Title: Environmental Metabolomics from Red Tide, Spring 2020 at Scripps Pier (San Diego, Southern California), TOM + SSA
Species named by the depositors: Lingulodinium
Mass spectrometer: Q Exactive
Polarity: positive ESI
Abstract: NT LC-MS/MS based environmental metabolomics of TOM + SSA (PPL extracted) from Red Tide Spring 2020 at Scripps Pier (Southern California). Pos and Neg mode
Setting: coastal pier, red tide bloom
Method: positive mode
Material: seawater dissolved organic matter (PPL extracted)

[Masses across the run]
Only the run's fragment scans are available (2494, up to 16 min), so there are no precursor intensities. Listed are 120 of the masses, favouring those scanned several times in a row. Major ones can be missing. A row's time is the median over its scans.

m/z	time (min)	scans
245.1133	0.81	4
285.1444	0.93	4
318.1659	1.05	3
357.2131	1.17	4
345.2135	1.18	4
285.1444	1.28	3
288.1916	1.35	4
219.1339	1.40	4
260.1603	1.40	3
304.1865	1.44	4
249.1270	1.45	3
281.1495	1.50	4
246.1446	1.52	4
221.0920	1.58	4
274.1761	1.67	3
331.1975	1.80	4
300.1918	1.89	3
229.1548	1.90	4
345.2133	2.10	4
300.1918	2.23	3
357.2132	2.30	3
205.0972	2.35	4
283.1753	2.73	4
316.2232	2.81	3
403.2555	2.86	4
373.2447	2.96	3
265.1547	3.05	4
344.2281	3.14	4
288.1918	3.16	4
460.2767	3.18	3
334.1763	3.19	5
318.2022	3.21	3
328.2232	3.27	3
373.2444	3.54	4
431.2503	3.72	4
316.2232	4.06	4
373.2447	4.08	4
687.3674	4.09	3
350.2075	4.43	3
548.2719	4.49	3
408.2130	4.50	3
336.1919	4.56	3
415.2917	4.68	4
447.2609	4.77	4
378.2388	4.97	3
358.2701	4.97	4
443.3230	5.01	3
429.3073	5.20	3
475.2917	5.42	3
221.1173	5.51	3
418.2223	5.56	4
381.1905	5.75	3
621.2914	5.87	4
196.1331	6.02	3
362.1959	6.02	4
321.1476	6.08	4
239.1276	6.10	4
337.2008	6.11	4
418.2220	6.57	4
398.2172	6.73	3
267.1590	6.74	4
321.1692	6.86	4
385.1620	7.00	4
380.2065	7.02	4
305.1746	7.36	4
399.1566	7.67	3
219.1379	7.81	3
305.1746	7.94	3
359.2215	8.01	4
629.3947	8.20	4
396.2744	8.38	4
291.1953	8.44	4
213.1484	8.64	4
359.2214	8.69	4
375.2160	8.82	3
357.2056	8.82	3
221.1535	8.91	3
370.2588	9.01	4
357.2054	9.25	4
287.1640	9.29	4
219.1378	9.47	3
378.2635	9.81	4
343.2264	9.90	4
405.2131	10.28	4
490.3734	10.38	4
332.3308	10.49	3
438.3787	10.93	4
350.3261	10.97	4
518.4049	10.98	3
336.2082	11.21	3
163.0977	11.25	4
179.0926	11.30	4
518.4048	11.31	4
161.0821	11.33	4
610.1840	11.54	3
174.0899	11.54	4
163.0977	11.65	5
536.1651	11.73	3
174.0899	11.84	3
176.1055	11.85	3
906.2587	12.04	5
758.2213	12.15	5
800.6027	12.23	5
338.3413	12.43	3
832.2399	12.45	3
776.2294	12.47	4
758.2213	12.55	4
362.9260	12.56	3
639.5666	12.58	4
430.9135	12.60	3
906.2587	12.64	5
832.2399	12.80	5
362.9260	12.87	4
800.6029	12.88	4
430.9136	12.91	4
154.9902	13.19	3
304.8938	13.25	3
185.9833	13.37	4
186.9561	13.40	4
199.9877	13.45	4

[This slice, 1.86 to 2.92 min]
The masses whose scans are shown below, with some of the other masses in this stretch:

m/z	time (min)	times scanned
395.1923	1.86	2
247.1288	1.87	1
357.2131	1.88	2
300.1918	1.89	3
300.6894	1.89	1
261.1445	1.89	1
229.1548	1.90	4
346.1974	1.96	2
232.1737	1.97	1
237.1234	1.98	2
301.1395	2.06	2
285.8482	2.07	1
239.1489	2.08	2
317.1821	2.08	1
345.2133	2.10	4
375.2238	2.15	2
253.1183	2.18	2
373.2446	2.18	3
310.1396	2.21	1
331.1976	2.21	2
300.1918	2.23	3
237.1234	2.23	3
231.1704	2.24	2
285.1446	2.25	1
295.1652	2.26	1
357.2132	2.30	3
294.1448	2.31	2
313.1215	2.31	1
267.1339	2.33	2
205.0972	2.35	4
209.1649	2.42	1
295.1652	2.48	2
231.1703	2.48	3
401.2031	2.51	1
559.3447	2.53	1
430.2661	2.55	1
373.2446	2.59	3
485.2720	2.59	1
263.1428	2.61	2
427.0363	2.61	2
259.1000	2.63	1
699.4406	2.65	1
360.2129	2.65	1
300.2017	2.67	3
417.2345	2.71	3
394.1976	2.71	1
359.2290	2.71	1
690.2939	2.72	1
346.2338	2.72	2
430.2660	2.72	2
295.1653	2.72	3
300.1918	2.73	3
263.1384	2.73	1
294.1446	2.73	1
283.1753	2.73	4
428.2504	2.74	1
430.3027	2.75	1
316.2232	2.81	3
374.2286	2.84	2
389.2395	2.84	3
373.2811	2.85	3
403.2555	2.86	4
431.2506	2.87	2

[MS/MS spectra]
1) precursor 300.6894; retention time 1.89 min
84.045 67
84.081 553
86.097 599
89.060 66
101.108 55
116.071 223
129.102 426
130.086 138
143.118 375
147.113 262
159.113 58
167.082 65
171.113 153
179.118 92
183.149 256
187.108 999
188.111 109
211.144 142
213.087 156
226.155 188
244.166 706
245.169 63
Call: Small ions: 89.060 C4H9O2+, 86.097 C5H12N+, 84.081 C5H10N+, 84.045 C4H6NO+. No confident formula. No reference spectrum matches.

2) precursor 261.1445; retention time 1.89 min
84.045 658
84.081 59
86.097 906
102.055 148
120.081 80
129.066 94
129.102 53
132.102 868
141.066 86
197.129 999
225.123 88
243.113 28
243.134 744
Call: The ion is C11H21N2O5+. Confidence 1.00.
Annotated peaks: 243.134 C11H19N2O4+ loss of H2O; 225.123 C11H17N2O3+ loss of 2 H2O; 197.129 C10H17N2O2+ loss of CH2O2 + H2O; 141.066 C6H9N2O2+; 132.102 C6H14NO2+; 129.102 C6H13N2O+; 129.066 C5H9N2O2+; 120.081 C8H10N+; 102.055 C4H8NO2+; 86.097 C5H12N+; 84.081 C5H10N+; 84.045 C4H6NO+

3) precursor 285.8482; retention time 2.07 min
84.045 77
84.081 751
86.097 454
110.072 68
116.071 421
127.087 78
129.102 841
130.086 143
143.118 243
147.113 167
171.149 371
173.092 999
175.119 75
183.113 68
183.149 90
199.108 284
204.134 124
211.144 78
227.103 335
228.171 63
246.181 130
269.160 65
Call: Small ions: 84.081 C5H10N+, 84.045 C4H6NO+. No confident formula. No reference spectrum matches.

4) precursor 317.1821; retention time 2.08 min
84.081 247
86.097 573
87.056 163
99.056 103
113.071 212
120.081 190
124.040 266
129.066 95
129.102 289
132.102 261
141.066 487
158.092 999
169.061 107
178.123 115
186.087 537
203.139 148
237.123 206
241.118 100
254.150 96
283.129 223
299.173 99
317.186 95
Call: Likely formula C13H24N4O5 ([M+H]+, ion C13H25N4O5+). Confidence 0.97.
Annotated peaks: 317.186 C13H25N4O5+ precursor; 299.173 C13H23N4O4+ loss of H2O; 254.150 C12H20N3O3+ loss of CH5NO2; 241.118 C11H17N2O4+ loss of C2H8N2O; 237.123 C12H17N2O3+; 203.139 C9H19N2O3+; 186.087 C7H12N3O3+; 178.123 C11H16NO+; 169.061 C7H9N2O3+; 158.092 C6H12N3O2+; 141.066 C6H9N2O2+; 132.102 C6H14NO2+; 129.102 C6H13N2O+; 129.066 C5H9N2O2+; 124.040 C6H6NO2+; 120.081 C8H10N+; 113.071 C5H9N2O+; 99.056 C4H7N2O+; 87.056 C3H7N2O+; 86.097 C5H12N+; 84.081 C5H10N+
Possible structures for C13H24N4O5 [M+H]+ (probability): Asn-Ala-Leu, CC(C)CC(NC(=O)C(C)NC(=O)C(N)CC(N)=O)C(=O)O (0.19); Asn-Ala-Ile, CCC(C)C(NC(=O)C(C)NC(=O)C(N)CC(N)=O)C(=O)O (0.11); other (0.70)

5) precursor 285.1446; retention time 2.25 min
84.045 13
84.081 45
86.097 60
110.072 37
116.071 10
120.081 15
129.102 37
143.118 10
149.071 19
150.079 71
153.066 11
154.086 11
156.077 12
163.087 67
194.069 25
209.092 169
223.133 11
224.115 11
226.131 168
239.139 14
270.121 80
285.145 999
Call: [M+H]+ of C13H20N2O5, probably Palythene, CC=CNC1=C(OC)C(=NCC(=O)O)CC(O)(CO)C1. Confidence 0.72.
Annotated peaks: 285.145 C13H21N2O5+ precursor; 270.121 C12H18N2O5+•; 239.139 C12H19N2O3+ loss of CH2O2; 226.131 C11H18N2O3+•; 209.092 C10H13N2O3+ loss of C3H8O2; 194.069 C9H10N2O3+•; 163.087 C9H11N2O+; 154.086 C8H12NO2+; 153.066 C7H9N2O2+; 150.079 C8H10N2O+•; 149.071 C8H9N2O+; 143.118 C7H15N2O+; 129.102 C6H13N2O+; 120.081 C8H10N+; 116.071 C5H10NO2+; 86.097 C5H12N+; 84.081 C5H10N+; 84.045 C4H6NO+
Possible structures for C13H20N2O5 [M+H]+ (probability): Palythene, CC=CNC1=C(OC)C(=NCC(=O)O)CC(O)(CO)C1 (0.72); other (0.28)

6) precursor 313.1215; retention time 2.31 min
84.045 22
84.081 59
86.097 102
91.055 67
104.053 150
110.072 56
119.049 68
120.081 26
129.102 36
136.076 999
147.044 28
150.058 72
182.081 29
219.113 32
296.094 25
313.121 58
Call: Level 3: related to the [M+H]+ ion of H-Phe-Met-OH, CSCCC(NC(=O)C(N)Cc1ccccc1)C(=O)O, with +O (+15.9949 Da). Formula C14H20N2O4S, [M+H]+. Suggests an extra oxygen (hydroxylated or oxidized form). Treat the relationship as a lead only.
Annotated peaks: 313.121 C14H21N2O4S+ precursor; 219.113 C12H15N2O2+ loss of C2H6O2S; 150.058 C5H12NO2S+; 136.076 C8H10NO+; 120.081 C8H10N+; 119.049 C8H7O+; 104.053 C4H10NS+; 86.097 C5H12N+; 84.081 C5H10N+

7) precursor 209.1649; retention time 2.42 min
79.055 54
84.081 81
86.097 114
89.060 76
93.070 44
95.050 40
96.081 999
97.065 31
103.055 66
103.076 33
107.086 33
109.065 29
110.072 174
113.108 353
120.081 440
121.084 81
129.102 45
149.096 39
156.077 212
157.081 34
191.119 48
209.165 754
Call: The ion is C12H21N2O+. Confidence 0.94.
Annotated peaks: 209.165 C12H21N2O+ precursor; 129.102 C6H13N2O+ loss of C6H8; 120.081 C8H10N+ loss of C4H11NO; 113.108 C6H13N2+ loss of C6H8O; 103.055 C8H7+; 96.081 C6H10N+; 93.070 C7H9+; 86.097 C5H12N+; 84.081 C5H10N+; 79.055 C6H7+

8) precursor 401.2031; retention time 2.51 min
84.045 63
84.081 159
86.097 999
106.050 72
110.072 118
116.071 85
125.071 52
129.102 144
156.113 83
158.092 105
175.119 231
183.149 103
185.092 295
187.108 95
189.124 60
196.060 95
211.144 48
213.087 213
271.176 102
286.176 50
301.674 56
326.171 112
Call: Likely formula C17H28N4O7 ([M+H]+, ion C17H29N4O7+). Confidence 0.98.
Annotated peaks: 326.171 C15H24N3O5+ loss of C2H5NO2; 286.176 C13H24N3O4+; 271.176 C12H23N4O3+; 213.087 C9H13N2O4+; 211.144 C11H19N2O2+; 196.060 C9H10NO4+; 189.124 C8H17N2O3+; 187.108 C8H15N2O3+; 185.092 C8H13N2O3+; 183.149 C10H19N2O+; 175.119 C6H15N4O2+; 158.092 C6H12N3O2+; 156.113 C7H14N3O+; 129.102 C6H13N2O+; 125.071 C6H9N2O+; 116.071 C5H10NO2+; 110.072 C5H8N3+; 106.050 C3H8NO3+; 86.097 C5H12N+; 84.081 C5H10N+; 84.045 C4H6NO+

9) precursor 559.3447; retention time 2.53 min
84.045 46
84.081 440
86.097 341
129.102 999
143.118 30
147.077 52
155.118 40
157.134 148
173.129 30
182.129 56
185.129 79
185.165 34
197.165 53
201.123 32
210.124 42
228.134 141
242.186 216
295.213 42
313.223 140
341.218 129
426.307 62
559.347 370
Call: Likely formula C25H46N6O8 ([M+H]+, ion C25H47N6O8+). Confidence 0.99.
Annotated peaks: 559.347 C25H47N6O8+ precursor; 313.223 C15H29N4O3+; 242.186 C12H24N3O2+; 228.134 C10H18N3O3+; 210.124 C10H16N3O2+; 197.165 C11H21N2O+; 185.129 C9H17N2O2+; 182.129 C9H16N3O+; 157.134 C8H17N2O+; 147.077 C5H11N2O3+; 129.102 C6H13N2O+; 86.097 C5H12N+; 84.081 C5H10N+; 84.045 C4H6NO+

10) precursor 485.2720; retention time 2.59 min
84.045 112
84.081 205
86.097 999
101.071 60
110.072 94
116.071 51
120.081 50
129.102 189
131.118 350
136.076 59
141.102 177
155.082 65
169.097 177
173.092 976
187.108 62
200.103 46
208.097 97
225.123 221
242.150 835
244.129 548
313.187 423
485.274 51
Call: Small ions: 173.092 C7H13N2O3+, 169.097 C8H13N2O2+, 155.082 C7H11N2O2+, 141.102 C7H13N2O+, 136.076 C8H10NO+, 131.118 C6H15N2O+, 129.102 C6H13N2O+, 116.071 C5H10NO2+, 110.072 C5H8N3+, 101.071 C4H9N2O+, 86.097 C5H12N+, 84.081 C5H10N+, 84.045 C4H6NO+. Formula candidates: C21H37N6O7+, score 0.20. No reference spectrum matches.

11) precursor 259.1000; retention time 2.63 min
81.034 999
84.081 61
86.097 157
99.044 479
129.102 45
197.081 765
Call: Small ions: 99.044 C5H7O2+, 81.034 C5H5O+. No confident formula. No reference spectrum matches.

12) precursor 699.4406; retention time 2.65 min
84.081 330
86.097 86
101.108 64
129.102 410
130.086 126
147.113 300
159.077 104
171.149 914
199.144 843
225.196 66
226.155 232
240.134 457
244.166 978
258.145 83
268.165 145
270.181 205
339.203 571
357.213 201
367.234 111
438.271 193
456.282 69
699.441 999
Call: Likely formula C32H58N8O9 ([M+H]+, ion C32H59N8O9+). Confidence 0.82.
Annotated peaks: 699.441 C32H59N8O9+ precursor; 456.282 C21H38N5O6+; 270.181 C13H24N3O3+; 268.165 C13H22N3O3+; 258.145 C11H20N3O4+; 244.166 C11H22N3O3+; 240.134 C11H18N3O3+; 226.155 C11H20N3O2+; 225.196 C13H25N2O+; 199.144 C10H19N2O2+; 171.149 C9H19N2O+; 159.077 C6H11N2O3+; 147.113 C6H15N2O2+; 130.086 C6H12NO2+; 129.102 C6H13N2O+; 101.108 C5H13N2+; 86.097 C5H12N+; 84.081 C5H10N+

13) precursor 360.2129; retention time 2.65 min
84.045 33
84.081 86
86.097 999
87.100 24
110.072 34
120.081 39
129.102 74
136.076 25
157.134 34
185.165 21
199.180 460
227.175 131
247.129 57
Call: Likely formula C16H29N3O6 ([M+H]+, ion C16H30N3O6+). Confidence 0.97.
Annotated peaks: 247.129 C10H19N2O5+; 227.175 C12H23N2O2+; 199.180 C11H23N2O+; 129.102 C6H13N2O+; 86.097 C5H12N+; 84.081 C5H10N+
Possible structures for C16H29N3O6 [M+H]+ (probability): Ile-Ile-Asp, CCC(C)C(N)C(=O)NC(C(=O)NC(CC(=O)O)C(=O)O)C(C)CC (0.11); Ile-Leu-Asp, CCC(C)C(N)C(=O)NC(CC(C)C)C(=O)NC(CC(=O)O)C(=O)O (0.09); Leu-Ile-Asp, CCC(C)C(NC(=O)C(N)CC(C)C)C(=O)NC(CC(=O)O)C(=O)O (0.08); Leu-Leu-Asp, CC(C)CC(N)C(=O)NC(CC(C)C)C(=O)NC(CC(=O)O)C(=O)O (0.06); other (0.66)

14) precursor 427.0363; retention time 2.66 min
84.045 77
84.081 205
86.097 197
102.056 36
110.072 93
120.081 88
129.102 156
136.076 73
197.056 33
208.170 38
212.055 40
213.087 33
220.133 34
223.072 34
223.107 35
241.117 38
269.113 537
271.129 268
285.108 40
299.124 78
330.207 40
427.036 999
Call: Small ions: 136.076 C8H10NO+, 129.102 C6H13N2O+, 120.081 C8H10N+, 110.072 C5H8N3+, 102.056 C4H8NO2+, 86.097 C5H12N+, 84.081 C5H10N+, 84.045 C4H6NO+. No confident formula. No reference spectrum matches.

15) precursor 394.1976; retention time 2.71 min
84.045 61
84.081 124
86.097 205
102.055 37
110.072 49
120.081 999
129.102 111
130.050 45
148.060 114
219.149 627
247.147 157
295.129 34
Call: Likely Val-Phe-Glu, CC(C)C(N)C(=O)NC(Cc1ccccc1)C(=O)NC(CCC(=O)O)C(=O)O or a close isomer (C19H27N3O6, [M+H]+). Confidence 0.70.
Annotated peaks: 219.149 C13H19N2O+; 148.060 C5H10NO4+; 130.050 C5H8NO3+; 129.102 C6H13N2O+; 120.081 C8H10N+; 110.072 C5H8N3+; 86.097 C5H12N+; 84.081 C5H10N+; 84.045 C4H6NO+

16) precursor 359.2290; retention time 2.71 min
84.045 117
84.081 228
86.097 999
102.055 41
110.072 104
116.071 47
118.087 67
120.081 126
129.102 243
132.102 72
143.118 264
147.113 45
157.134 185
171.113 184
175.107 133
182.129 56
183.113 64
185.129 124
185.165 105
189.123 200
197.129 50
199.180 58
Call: Likely formula C16H30N4O5 ([M+H]+, ion C16H31N4O5+). Confidence 0.87.
Annotated peaks: 199.180 C11H23N2O+; 197.129 C10H17N2O2+; 189.123 C8H17N2O3+; 185.165 C10H21N2O+; 185.129 C9H17N2O2+; 183.113 C9H15N2O2+; 182.129 C9H16N3O+; 175.107 C7H15N2O3+; 171.113 C8H15N2O2+; 157.134 C8H17N2O+; 147.113 C6H15N2O2+; 143.118 C7H15N2O+; 132.102 C6H14NO2+; 129.102 C6H13N2O+; 120.081 C8H10N+; 118.087 C5H12NO2+; 116.071 C5H10NO2+; 110.072 C5H8N3+; 102.055 C4H8NO2+; 86.097 C5H12N+; 84.081 C5H10N+; 84.045 C4H6NO+

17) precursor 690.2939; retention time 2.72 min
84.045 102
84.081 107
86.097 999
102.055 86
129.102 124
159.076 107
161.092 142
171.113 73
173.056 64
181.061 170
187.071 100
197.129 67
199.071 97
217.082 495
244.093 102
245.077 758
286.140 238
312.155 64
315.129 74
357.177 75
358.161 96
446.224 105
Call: Small ions: 173.056 C6H9N2O4+, 171.113 C8H15N2O2+, 161.092 C6H13N2O3+, 159.076 C6H11N2O3+, 129.102 C6H13N2O+, 102.055 C4H8NO2+, 86.097 C5H12N+, 84.081 C5H10N+, 84.045 C4H6NO+. No confident formula. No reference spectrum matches.

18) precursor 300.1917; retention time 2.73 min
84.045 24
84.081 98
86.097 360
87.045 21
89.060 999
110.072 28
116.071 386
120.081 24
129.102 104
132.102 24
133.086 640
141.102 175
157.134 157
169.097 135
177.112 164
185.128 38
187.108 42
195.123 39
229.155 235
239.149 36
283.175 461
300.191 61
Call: Tentative composition C14H26N3O4+. Confidence 0.70.
Annotated peaks: 300.191 C14H26N3O4+ precursor; 229.155 C11H21N2O3+ loss of C3H5NO; 187.108 C8H15N2O3+; 169.097 C8H13N2O2+; 157.134 C8H17N2O+; 141.102 C7H13N2O+; 129.102 C6H13N2O+; 116.071 C5H10NO2+; 86.097 C5H12N+; 84.081 C5H10N+

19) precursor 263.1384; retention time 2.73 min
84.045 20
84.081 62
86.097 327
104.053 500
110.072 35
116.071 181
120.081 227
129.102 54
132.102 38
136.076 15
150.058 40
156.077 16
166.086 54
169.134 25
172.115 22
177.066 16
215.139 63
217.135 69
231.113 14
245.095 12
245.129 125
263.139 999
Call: Tentative composition C14H19N2O3+. Another ion of the same compound would help confirm this. Confidence 0.63.
Annotated peaks: 263.139 C14H19N2O3+ precursor; 245.129 C14H17N2O2+ loss of H2O; 166.086 C9H12NO2+ loss of C5H7NO; 132.102 C6H14NO2+; 129.102 C6H13N2O+; 120.081 C8H10N+; 116.071 C5H10NO2+; 86.097 C5H12N+; 84.081 C5H10N+

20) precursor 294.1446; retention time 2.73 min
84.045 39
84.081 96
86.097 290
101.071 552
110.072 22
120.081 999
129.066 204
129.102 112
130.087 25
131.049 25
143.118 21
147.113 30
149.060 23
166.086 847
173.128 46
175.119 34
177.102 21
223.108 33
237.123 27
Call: Likely Ala-Gly-Phe, CC(N)C(=O)NCC(=O)NC(Cc1ccccc1)C(=O)O or a close isomer (C14H19N3O4, [M+H]+). Confidence 0.74.
Annotated peaks: 173.128 C8H17N2O2+; 166.086 C9H12NO2+; 129.102 C6H13N2O+; 129.066 C5H9N2O2+; 120.081 C8H10N+; 101.071 C4H9N2O+; 86.097 C5H12N+; 84.081 C5H10N+

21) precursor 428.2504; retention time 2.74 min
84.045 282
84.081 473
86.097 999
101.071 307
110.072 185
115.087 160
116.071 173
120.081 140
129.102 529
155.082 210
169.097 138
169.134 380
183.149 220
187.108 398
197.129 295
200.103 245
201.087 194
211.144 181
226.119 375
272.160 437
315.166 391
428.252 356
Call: Tentative composition C19H34N5O6+. Confidence 0.63.
Annotated peaks: 428.252 C19H34N5O6+ precursor; 315.166 C13H23N4O5+; 272.160 C12H22N3O4+; 226.119 C10H16N3O3+; 211.144 C11H19N2O2+; 201.087 C8H13N2O4+; 200.103 C8H14N3O3+; 197.129 C10H17N2O2+; 187.108 C8H15N2O3+; 183.149 C10H19N2O+; 169.134 C9H17N2O+; 169.097 C8H13N2O2+; 155.082 C7H11N2O2+; 129.102 C6H13N2O+; 120.081 C8H10N+; 116.071 C5H10NO2+; 115.087 C5H11N2O+; 110.072 C5H8N3+; 101.071 C4H9N2O+; 86.097 C5H12N+; 84.081 C5H10N+; 84.045 C4H6NO+

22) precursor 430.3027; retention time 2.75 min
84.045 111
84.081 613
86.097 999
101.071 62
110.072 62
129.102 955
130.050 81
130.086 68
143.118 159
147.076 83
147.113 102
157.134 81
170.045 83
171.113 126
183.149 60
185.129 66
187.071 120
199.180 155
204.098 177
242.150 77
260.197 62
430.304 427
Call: Likely formula C20H39N5O5 ([M+H]+, ion C20H40N5O5+). Confidence 0.95.
Annotated peaks: 430.304 C20H40N5O5+ precursor; 260.197 C12H26N3O3+; 242.150 C11H20N3O3+; 204.098 C7H14N3O4+; 199.180 C11H23N2O+; 187.071 C7H11N2O4+; 185.129 C9H17N2O2+; 183.149 C10H19N2O+; 171.113 C8H15N2O2+; 170.045 C7H8NO4+; 157.134 C8H17N2O+; 147.113 C6H15N2O2+; 147.076 C5H11N2O3+; 143.118 C7H15N2O+; 130.086 C6H12NO2+; 130.050 C5H8NO3+; 129.102 C6H13N2O+; 110.072 C5H8N3+; 101.071 C4H9N2O+; 86.097 C5H12N+; 84.081 C5H10N+; 84.045 C4H6NO+

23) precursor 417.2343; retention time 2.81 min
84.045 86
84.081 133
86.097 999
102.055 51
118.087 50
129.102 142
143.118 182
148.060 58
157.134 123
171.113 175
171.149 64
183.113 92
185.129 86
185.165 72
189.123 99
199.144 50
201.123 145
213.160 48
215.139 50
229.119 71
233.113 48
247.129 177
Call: Likely formula C18H32N4O7 ([M+H]+, ion C18H33N4O7+). Confidence 0.94.
Annotated peaks: 247.129 C10H19N2O5+; 233.113 C9H17N2O5+; 229.119 C10H17N2O4+; 215.139 C10H19N2O3+; 213.160 C11H21N2O2+; 201.123 C9H17N2O3+; 199.144 C10H19N2O2+; 189.123 C8H17N2O3+; 185.165 C10H21N2O+; 185.129 C9H17N2O2+; 183.113 C9H15N2O2+; 171.149 C9H19N2O+; 171.113 C8H15N2O2+; 157.134 C8H17N2O+; 148.060 C5H10NO4+; 143.118 C7H15N2O+; 129.102 C6H13N2O+; 118.087 C5H12NO2+; 102.055 C4H8NO2+; 86.097 C5H12N+; 84.081 C5H10N+; 84.045 C4H6NO+

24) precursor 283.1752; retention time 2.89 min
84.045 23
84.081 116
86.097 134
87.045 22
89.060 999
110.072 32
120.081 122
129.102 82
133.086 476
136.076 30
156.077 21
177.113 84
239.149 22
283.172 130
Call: Small ions: 133.086 C6H13O3+, 129.102 C6H13N2O+, 120.081 C8H10N+, 89.060 C4H9O2+, 86.097 C5H12N+, 84.081 C5H10N+. No confident formula. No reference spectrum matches.

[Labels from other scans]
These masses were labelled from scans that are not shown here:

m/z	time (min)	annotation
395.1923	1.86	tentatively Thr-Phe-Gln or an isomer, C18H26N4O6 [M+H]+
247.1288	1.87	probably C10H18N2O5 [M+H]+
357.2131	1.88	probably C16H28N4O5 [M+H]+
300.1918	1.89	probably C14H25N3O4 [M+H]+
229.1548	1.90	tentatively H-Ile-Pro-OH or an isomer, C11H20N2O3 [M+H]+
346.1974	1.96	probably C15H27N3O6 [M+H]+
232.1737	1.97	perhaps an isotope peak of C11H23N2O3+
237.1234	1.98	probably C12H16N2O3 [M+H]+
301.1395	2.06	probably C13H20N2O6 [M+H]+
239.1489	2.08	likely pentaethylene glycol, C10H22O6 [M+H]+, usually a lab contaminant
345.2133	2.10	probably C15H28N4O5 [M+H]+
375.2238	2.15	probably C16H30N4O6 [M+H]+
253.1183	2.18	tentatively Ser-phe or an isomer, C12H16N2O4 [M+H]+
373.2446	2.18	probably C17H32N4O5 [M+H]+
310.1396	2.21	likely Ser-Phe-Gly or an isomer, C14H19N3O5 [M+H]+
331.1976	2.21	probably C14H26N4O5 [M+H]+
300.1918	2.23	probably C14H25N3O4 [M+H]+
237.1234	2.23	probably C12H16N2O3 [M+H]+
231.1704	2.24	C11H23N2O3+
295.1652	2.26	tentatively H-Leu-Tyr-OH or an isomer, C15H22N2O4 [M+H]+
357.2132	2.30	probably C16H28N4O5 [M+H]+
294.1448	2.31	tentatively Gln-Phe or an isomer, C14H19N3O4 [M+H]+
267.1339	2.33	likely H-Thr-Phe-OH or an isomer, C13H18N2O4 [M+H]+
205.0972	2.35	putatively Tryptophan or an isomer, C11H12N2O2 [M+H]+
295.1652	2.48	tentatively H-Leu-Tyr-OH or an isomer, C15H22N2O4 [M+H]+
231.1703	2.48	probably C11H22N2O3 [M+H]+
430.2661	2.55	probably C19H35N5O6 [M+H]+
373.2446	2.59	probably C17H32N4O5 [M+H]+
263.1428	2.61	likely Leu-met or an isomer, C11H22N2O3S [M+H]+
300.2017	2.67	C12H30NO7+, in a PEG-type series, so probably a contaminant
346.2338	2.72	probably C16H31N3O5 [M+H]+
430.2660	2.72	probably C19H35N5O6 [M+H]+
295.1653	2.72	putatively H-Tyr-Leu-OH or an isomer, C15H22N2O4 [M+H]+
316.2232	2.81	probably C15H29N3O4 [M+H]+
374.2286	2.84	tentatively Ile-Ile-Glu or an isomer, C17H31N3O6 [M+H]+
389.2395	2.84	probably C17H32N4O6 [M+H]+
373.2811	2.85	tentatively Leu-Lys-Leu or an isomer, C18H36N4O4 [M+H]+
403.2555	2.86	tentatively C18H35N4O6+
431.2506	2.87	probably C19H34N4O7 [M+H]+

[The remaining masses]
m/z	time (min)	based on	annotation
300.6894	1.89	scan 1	unassigned
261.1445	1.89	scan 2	C11H21N2O5+
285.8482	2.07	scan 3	unassigned
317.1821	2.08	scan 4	probably C13H24N4O5 [M+H]+
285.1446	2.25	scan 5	likely Palythene, C13H20N2O5 [M+H]+
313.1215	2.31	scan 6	probably C14H20N2O4S [M+H]+
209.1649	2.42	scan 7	C12H21N2O+
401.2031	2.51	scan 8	probably C17H28N4O7 [M+H]+
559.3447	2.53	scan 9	probably C25H46N6O8 [M+H]+
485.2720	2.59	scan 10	unassigned
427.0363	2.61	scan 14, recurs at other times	unassigned (perhaps background, or a peak's tail)
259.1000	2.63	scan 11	unassigned
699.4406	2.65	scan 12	probably C32H58N8O9 [M+H]+
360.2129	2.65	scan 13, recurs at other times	probably C16H29N3O6 [M+H]+ (perhaps background, or a peak's tail)
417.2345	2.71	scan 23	probably C18H32N4O7 [M+H]+
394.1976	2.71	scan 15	likely Val-Phe-Glu or an isomer, C19H27N3O6 [M+H]+
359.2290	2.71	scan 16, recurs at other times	probably C16H30N4O5 [M+H]+ (perhaps background, or a peak's tail)
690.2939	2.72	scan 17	unassigned
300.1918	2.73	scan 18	tentatively C14H26N3O4+
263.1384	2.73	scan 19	tentatively C14H19N2O3+
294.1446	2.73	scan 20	likely Ala-Gly-Phe or an isomer, C14H19N3O4 [M+H]+
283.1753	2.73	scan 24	unassigned
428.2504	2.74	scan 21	tentatively C19H34N5O6+
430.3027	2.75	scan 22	probably C20H39N5O5 [M+H]+